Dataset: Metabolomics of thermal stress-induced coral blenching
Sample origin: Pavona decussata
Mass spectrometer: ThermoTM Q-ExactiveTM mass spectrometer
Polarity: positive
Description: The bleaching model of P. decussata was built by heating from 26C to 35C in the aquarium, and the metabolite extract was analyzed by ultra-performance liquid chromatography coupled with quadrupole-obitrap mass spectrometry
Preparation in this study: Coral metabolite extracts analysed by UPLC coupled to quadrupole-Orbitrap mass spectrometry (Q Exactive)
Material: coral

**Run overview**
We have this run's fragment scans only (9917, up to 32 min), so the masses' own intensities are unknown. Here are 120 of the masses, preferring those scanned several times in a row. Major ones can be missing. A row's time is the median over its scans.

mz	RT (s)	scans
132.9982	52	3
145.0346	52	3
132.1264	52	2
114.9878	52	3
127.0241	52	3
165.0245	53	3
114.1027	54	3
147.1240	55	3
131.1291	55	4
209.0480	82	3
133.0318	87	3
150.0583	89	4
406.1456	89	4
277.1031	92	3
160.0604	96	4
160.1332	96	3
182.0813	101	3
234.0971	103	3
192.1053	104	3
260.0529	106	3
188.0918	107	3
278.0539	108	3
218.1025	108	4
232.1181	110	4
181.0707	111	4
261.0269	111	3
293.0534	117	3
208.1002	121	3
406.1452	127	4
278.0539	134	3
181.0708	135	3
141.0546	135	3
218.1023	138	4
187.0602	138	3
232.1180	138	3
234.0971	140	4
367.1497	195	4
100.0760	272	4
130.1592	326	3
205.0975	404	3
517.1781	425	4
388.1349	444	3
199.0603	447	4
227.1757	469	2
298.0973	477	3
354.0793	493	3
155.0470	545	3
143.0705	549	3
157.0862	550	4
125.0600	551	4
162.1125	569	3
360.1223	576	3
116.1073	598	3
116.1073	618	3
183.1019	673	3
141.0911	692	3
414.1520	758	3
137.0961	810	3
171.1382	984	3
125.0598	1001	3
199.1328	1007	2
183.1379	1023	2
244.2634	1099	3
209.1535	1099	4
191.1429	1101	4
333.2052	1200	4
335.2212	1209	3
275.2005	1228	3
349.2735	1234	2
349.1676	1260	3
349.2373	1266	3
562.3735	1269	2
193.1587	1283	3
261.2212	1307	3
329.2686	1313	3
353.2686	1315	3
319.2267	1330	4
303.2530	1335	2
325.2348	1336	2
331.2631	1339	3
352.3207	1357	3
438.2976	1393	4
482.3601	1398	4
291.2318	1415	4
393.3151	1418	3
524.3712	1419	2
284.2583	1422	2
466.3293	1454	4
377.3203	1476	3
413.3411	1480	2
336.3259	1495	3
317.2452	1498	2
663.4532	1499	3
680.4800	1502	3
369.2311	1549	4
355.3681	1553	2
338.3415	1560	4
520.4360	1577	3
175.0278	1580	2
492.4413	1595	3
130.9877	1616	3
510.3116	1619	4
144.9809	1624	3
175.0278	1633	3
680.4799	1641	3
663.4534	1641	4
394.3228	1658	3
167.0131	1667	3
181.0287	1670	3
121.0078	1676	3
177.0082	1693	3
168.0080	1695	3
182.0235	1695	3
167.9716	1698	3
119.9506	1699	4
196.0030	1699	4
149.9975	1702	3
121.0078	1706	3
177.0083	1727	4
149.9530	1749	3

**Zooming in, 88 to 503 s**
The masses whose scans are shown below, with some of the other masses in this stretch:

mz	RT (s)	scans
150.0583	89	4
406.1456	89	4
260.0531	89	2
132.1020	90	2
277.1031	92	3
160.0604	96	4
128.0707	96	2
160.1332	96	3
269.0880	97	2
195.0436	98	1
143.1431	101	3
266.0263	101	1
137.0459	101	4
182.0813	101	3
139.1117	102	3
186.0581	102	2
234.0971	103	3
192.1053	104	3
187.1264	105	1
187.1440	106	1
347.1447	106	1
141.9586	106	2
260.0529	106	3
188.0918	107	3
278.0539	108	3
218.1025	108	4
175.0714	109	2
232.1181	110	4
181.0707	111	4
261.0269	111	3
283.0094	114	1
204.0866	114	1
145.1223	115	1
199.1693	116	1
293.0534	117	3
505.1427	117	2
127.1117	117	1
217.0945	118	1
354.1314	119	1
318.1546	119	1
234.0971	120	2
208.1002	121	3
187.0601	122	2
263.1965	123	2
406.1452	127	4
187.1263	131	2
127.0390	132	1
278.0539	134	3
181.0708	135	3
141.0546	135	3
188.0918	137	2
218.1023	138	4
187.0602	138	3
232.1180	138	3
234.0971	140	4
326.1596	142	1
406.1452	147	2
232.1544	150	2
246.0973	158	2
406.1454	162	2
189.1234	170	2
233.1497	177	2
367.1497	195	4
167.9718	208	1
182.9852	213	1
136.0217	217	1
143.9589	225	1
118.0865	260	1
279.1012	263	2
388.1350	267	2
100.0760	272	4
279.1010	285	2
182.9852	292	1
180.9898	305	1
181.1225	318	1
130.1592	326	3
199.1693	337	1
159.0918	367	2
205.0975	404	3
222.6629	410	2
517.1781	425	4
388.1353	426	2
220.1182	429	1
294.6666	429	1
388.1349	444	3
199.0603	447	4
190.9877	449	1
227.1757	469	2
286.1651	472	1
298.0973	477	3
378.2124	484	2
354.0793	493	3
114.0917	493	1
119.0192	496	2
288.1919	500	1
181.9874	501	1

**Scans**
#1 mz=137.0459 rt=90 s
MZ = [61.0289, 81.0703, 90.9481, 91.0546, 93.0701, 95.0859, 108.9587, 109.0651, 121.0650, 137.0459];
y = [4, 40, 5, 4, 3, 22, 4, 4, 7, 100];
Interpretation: Composition C5H5N4O+; not identified further. May be an in-source fragment.

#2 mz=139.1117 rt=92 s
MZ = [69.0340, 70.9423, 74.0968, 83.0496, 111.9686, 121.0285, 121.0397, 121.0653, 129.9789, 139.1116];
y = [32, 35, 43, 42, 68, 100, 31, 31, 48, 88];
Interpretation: Composition C9H15O+; not identified further. Some main peaks are unassigned, so the spectrum may be mixed.

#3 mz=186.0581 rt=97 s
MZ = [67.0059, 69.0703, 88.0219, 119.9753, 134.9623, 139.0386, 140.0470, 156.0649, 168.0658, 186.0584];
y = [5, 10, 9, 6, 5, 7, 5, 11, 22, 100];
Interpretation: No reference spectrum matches. Formula: undetermined. Fragments with one fitting formula: 69.0703 C5H9+.

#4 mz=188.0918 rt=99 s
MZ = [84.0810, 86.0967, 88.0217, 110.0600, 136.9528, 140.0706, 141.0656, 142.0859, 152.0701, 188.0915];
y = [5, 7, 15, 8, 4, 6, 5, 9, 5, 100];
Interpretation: Ion formula probably C8H14NO4+. May be an in-source fragment. Confidence 0.79.
Peak formulas, by exact mass:
- 84.0810 C5H10N+
- 86.0967 C5H12N+
- 110.0600 C6H8NO+ (loss of C2H6O3)
- 140.0706 C7H10NO2+ (loss of CH4O2)
- 142.0859 C7H12NO2+ (loss of CH2O2)
- 152.0701 C8H10NO2+ (loss of 2 H2O)
- 188.0915 precursor

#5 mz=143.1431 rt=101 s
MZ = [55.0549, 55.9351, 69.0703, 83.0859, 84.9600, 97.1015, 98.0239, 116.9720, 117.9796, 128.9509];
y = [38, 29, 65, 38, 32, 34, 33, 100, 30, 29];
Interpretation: C9H19O+; most likely C9H18O as [M+H]+. No structure assigned. Some main peaks are unassigned, so the spectrum may be mixed.

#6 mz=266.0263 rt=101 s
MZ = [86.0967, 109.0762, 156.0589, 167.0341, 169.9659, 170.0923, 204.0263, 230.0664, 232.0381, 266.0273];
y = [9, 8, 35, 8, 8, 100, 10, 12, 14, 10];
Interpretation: C7H12N3O4S2+ fits the precursor's mass; [M+H]+ of C7H11N3O4S2. Structure not assigned.
Peak formulas, by exact mass:
- 86.0967 C5H12N+
- 109.0762 C6H9N2+
- 156.0589 C6H10N3S+
- 169.9659 C4N3O3S+
- 170.0923 C7H12N3O2+ (loss of O2S2)
- 204.0263 C6H10N3OS2+ (loss of CH2O3)
- 266.0273 precursor

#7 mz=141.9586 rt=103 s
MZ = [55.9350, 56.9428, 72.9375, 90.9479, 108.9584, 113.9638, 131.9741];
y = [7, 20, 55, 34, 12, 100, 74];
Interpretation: Likely inorganic or metal-containing ion. Confidence 0.80.

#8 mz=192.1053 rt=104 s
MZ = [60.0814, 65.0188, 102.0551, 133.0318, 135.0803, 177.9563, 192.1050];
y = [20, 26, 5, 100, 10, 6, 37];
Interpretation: Composition C8H18NO2S+; not identified further. Confidence 0.97.
Structure candidates for C8H18NO2S [M]+, most likely first:
- [(1S)-1-carboxy-3-methylsulfanylpropyl]-trimethylazanium, CSCCC(C(=O)O)[N+](C)(C)C 0.48
- none of these 0.52
Peak formulas, by exact mass:
- 60.0814 C3H10N+
- 102.0551 C4H8NO2+ (loss of C4H10S)
- 133.0318 C5H9O2S+ (loss of C3H9N)
- 192.1050 precursor

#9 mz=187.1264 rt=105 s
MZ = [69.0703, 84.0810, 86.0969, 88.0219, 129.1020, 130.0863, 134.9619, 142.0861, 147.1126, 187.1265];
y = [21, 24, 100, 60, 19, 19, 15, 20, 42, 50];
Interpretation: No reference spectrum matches. Formula: undetermined. Fragments with one fitting formula: 86.0969 C5H12N+, 84.0810 C5H10N+, 69.0703 C5H9+. Commonly read as 86.0969 (leucine or isoleucine immonium), 84.0810 (lysine or pipecolate immonium), though other structures fit.

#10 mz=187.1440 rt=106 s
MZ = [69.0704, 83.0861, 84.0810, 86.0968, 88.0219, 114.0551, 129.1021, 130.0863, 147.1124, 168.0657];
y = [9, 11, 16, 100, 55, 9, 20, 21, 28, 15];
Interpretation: C9H19N2O2+; most likely C9H18N2O2 as [M+H]+. No structure assigned. Confidence 0.73.
Peak formulas, by exact mass:
- 69.0704 C5H9+
- 83.0861 C6H11+
- 84.0810 C5H10N+
- 86.0968 C5H12N+
- 114.0551 C5H8NO2+ (loss of C4H11N)
- 129.1021 C6H13N2O+ (loss of C3H6O)
- 130.0863 C6H12NO2+ (loss of C3H7N)
- 147.1124 C6H15N2O2+ (loss of C3H4)

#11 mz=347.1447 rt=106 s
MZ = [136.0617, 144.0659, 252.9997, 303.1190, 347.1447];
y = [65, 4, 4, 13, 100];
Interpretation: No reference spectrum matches. Formula: undetermined. Fragments with one fitting formula: 144.0659 C6H10NO3+, 136.0617 C5H6N5+. Commonly read as 136.0617 (protonated adenine), though other structures fit.

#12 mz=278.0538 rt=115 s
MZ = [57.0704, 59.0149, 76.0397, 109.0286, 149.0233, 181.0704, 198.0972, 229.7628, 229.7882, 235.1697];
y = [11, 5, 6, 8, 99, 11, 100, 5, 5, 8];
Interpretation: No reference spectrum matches. Formula: undetermined. Neutral losses: SO3 to 198.0972. Fragments with one fitting formula: 109.0286 C6H5O2+, 76.0397 C2H6NO2+, 57.0704 C4H9+.

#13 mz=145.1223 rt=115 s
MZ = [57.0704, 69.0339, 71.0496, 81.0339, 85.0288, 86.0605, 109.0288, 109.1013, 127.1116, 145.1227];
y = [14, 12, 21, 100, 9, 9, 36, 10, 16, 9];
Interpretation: C8H17O2+; most likely C8H16O2 as [M+H]+. No structure assigned. Some main peaks are unassigned, so the spectrum may be mixed.

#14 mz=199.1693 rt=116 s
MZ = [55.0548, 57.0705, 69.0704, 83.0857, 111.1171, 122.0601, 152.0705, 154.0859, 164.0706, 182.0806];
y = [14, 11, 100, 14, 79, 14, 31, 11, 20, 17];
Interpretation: Ion formula probably C12H23O2+. This spectrum alone may not be enough to confirm it. Confidence 0.84.
Peak formulas, by exact mass:
- 55.0548 C4H7+
- 57.0705 C4H9+
- 69.0704 C5H9+
- 83.0857 C6H11+
- 111.1171 C8H15+ (loss of C4H8O2)

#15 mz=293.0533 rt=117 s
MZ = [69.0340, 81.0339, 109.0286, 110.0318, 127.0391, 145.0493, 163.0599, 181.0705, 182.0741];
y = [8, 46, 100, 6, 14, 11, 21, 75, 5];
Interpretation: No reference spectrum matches. Formula: undetermined. Fragments with one fitting formula: 127.0391 C6H7O3+, 109.0286 C6H5O2+, 81.0339 C5H5O+, 69.0340 C4H5O+.

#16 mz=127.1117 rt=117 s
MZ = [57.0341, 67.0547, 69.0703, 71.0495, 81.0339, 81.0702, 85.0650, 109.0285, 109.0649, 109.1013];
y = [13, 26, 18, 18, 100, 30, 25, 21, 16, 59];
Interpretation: C8H15O+; most likely C8H14O as [M+H]+. No structure assigned. Confidence 0.94.
Peak formulas, by exact mass:
- 57.0341 C3H5O+ (loss of C5H10)
- 67.0547 C5H7+ (loss of C3H8O)
- 69.0703 C5H9+ (loss of C3H6O)
- 71.0495 C4H7O+ (loss of C4H8)
- 81.0702 C6H9+ (loss of C2H6O)
- 85.0650 C5H9O+ (loss of C3H6)
- 109.1013 C8H13+ (loss of H2O)

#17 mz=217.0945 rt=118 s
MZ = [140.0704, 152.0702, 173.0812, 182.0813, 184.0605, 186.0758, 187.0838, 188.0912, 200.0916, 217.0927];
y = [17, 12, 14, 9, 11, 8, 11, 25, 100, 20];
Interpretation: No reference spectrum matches. Formula: undetermined. Neutral losses: CH2O to 187.0838. Fragments with one fitting formula: 173.0812 C8H13O4+.

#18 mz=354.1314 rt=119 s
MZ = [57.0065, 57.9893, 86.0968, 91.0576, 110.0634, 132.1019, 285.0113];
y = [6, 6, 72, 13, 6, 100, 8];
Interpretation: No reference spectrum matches. Formula: undetermined. Fragments with one fitting formula: 132.1019 C6H14NO2+, 86.0968 C5H12N+. Commonly read as 86.0968 (leucine or isoleucine immonium), though other structures fit.

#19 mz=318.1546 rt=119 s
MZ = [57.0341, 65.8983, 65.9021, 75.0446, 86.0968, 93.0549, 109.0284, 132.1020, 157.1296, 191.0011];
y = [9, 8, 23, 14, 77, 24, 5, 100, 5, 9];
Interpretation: Ion formula probably C14H24NO7+. This scan alone may not settle the call. Confidence 0.80.
Peak formulas, by exact mass:
- 57.0341 C3H5O+
- 75.0446 C3H7O2+
- 86.0968 C5H12N+
- 93.0549 C3H9O3+
- 109.0284 C6H5O2+
- 132.1020 C6H14NO2+

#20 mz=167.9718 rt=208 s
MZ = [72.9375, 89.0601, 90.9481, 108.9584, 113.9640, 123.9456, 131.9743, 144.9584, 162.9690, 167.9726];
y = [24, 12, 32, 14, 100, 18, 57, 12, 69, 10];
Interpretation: Likely inorganic or metal-containing ion. Confidence 0.65.

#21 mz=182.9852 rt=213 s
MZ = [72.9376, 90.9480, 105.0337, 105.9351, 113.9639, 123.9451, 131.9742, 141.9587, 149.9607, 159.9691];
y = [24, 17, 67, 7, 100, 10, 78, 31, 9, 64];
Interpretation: Likely inorganic or metal-containing ion. Confidence 0.80.

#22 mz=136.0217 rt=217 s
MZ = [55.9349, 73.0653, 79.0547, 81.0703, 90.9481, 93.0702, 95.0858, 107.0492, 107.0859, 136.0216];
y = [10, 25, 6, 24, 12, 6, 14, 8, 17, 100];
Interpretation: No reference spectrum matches. Formula: undetermined.

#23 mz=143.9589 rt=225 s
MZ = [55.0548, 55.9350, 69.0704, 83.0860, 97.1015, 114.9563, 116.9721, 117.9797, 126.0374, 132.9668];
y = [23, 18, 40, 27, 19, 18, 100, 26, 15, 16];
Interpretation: Likely inorganic or metal-containing ion. Confidence 0.80.

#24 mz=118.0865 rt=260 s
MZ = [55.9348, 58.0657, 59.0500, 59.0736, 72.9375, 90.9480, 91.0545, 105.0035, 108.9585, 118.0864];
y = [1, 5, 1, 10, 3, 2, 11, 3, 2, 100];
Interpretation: Composition C5H12NO2+; not identified further.

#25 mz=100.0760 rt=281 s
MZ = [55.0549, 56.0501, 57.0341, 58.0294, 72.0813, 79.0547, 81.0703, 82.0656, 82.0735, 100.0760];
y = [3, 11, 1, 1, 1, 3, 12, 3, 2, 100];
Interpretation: C5H10NO+; most likely C5H9NO as [M+H]+. No structure assigned. Confidence 0.81.
Peak formulas, by exact mass:
- 55.0549 C4H7+ (loss of CH3NO)
- 56.0501 C3H6N+ (loss of C2H4O)
- 57.0341 C3H5O+ (loss of C2H5N)
- 58.0294 C2H4NO+ (loss of C3H6)
- 72.0813 C4H10N+ (loss of CO)
- 82.0656 C5H8N+ (loss of H2O)
- 100.0760 precursor

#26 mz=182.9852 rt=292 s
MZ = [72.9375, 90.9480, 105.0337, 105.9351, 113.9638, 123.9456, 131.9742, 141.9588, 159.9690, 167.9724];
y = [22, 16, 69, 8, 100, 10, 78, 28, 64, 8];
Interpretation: Likely inorganic or metal-containing ion. Confidence 0.80.

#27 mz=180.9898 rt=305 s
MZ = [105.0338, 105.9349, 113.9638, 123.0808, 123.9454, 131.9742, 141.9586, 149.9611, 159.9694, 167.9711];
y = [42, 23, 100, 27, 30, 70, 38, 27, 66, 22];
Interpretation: Likely inorganic or metal-containing ion. Confidence 0.80.

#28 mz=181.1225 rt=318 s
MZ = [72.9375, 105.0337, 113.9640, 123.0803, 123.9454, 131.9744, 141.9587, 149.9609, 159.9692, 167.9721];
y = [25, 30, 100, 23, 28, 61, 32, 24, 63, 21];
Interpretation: Ion formula probably C11H17O2+. This spectrum alone may not be enough to confirm it. Some main peaks are unassigned, so the spectrum may be mixed.

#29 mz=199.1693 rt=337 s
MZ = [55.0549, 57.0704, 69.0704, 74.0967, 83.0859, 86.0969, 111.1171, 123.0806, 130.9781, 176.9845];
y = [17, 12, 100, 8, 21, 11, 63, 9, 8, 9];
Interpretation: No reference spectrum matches. Formula: undetermined. Fragments with one fitting formula: 111.1171 C8H15+, 83.0859 C6H11+, 69.0704 C5H9+, 57.0704 C4H9+, 55.0549 C4H7+.

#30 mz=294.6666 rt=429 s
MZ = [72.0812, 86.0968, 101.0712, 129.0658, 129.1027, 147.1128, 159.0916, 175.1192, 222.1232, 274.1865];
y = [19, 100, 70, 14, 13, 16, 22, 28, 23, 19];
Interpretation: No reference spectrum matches. Formula: undetermined. Fragments with one fitting formula: 86.0968 C5H12N+, 72.0812 C4H10N+. Commonly read as 86.0968 (leucine or isoleucine immonium), though other structures fit.

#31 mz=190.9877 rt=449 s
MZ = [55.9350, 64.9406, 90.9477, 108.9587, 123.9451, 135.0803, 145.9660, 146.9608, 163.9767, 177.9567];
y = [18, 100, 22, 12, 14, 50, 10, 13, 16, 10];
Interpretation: Likely inorganic or metal-containing ion. Confidence 0.65.

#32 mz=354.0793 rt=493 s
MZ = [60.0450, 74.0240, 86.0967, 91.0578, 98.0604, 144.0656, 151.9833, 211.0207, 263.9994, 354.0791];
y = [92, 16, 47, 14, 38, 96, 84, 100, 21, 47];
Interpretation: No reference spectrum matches. Candidate ion formulas, none certain: C11H20N3O6S2+ 0.11. Fragments with one fitting formula: 144.0656 C6H10NO3+, 98.0604 C5H8NO+, 86.0967 C5H12N+, 74.0240 C2H4NO2+, 60.0450 C2H6NO+. Commonly read as 86.0967 (leucine or isoleucine immonium), though other structures fit.

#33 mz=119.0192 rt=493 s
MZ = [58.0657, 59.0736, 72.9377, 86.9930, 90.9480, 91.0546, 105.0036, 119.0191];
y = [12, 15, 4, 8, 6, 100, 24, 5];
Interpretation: Probably not a sample metabolite as such: magnesium adduct ion, MgC2H7O4+. Confidence 0.75.

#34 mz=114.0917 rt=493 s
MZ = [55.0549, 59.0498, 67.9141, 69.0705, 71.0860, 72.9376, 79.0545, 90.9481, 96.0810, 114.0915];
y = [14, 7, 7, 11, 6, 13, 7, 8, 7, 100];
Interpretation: C6H12NO+; most likely C6H11NO as [M+H]+. No structure assigned. Confidence 0.80.
Structure candidates for C6H11NO [M+H]+, most likely first:
- Caprolactam, OC1=NCCCCC1 0.19
- none of these 0.81
Peak formulas, by exact mass:
- 55.0549 C4H7+ (loss of C2H5NO)
- 59.0498 C3H7O+ (loss of C3H5N)
- 69.0705 C5H9+ (loss of CH3NO)
- 71.0860 C5H11+ (loss of HNCO)
- 79.0545 C6H7+ (loss of H2O + NH3)
- 96.0810 C6H10N+ (loss of H2O)
- 114.0915 precursor

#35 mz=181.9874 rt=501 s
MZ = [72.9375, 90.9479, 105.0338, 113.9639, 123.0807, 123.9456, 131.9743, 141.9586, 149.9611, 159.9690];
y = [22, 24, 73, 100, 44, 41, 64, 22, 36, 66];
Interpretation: Likely inorganic or metal-containing ion. Confidence 0.80.

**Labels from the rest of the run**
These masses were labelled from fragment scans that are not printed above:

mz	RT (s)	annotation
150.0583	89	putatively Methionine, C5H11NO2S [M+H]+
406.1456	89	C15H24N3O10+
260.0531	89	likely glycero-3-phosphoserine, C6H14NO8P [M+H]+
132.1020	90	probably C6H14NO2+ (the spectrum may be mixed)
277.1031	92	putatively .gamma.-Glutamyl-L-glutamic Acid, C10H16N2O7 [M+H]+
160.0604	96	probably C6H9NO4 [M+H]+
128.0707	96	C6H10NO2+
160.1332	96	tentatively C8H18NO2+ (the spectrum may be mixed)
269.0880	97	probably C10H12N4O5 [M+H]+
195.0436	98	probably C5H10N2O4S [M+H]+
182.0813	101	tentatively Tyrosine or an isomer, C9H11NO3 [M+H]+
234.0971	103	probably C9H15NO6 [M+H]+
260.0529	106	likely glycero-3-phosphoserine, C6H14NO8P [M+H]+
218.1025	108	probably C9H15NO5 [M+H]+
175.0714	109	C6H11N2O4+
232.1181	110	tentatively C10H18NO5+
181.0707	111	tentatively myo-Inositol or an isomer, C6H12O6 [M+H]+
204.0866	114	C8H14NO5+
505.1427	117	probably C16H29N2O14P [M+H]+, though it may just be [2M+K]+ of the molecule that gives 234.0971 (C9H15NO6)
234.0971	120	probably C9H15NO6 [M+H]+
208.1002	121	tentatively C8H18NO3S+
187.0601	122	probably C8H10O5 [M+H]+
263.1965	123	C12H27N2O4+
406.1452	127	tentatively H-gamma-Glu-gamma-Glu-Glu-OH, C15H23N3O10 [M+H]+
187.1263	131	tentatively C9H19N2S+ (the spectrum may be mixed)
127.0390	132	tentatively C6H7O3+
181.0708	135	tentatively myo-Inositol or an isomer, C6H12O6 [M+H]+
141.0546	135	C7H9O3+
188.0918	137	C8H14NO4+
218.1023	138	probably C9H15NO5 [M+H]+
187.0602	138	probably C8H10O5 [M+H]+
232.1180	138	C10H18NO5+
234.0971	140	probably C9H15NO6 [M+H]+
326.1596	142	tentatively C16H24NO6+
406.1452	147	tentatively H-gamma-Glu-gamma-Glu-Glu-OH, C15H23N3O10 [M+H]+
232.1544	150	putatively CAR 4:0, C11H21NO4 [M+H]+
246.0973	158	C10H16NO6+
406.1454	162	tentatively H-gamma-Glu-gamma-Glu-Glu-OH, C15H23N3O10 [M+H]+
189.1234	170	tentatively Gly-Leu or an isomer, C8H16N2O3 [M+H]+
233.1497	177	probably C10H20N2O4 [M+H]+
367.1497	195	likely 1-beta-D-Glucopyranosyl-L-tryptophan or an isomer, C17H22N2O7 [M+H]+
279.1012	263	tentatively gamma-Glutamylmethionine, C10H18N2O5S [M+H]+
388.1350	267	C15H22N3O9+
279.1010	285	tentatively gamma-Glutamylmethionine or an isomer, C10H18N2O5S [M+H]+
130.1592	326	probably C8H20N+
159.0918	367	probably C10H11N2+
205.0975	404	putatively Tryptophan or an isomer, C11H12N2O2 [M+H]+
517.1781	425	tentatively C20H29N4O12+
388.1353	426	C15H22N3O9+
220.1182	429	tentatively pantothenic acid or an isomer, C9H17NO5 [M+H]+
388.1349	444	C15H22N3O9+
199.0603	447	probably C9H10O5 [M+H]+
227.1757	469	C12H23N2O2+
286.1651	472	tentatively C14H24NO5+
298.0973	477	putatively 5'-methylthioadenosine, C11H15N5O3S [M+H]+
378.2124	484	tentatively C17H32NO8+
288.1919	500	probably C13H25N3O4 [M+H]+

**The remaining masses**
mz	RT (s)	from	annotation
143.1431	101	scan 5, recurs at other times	probably C9H18O [M+H]+ (the spectrum may be mixed) (perhaps background, or a peak's tail)
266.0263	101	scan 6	probably C7H11N3O4S2 [M+H]+
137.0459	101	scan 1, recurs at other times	probably C5H5N4O+ (perhaps background, or a peak's tail)
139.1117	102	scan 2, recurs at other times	probably C9H15O+ (the spectrum may be mixed) (perhaps background, or a peak's tail)
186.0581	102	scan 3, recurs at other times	unknown (perhaps background, or a peak's tail)
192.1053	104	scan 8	C8H18NO2S+
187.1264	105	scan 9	unknown
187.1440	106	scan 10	probably C9H18N2O2 [M+H]+
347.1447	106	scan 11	unknown
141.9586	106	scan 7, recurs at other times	probably an inorganic or metal-containing ion (perhaps background, or a peak's tail)
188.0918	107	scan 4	tentatively C8H14NO4+
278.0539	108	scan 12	unknown
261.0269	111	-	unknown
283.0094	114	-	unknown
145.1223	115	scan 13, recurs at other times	probably C8H16O2 [M+H]+ (the spectrum may be mixed) (perhaps background, or a peak's tail)
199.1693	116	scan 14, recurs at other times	tentatively C12H23O2+ (perhaps background, or a peak's tail)
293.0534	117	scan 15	unknown
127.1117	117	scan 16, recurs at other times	probably C8H14O [M+H]+ (perhaps background, or a peak's tail)
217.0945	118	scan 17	unknown
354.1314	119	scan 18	unknown
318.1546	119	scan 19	tentatively C14H24NO7+
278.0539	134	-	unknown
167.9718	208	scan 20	probably an inorganic or metal-containing ion
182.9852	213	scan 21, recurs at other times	probably an inorganic or metal-containing ion (perhaps background, or a peak's tail)
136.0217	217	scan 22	unknown
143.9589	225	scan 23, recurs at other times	probably an inorganic or metal-containing ion (perhaps background, or a peak's tail)
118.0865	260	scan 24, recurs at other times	probably C5H12NO2+ (perhaps background, or a peak's tail)
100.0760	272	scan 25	probably C5H9NO [M+H]+
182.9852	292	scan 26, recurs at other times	probably an inorganic or metal-containing ion (perhaps background, or a peak's tail)
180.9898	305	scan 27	probably an inorganic or metal-containing ion
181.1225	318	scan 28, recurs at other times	tentatively C11H17O2+ (the spectrum may be mixed) (perhaps background, or a peak's tail)
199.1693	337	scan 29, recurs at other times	unknown (perhaps background, or a peak's tail)
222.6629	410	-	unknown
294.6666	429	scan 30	unknown
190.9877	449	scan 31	probably an inorganic or metal-containing ion
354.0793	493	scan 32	unknown
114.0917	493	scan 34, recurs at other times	probably C6H11NO [M+H]+ (perhaps background, or a peak's tail)
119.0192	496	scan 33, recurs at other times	probably a magnesium adduct ion (perhaps background, or a peak's tail)
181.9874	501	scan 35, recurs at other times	probably an inorganic or metal-containing ion (perhaps background, or a peak's tail)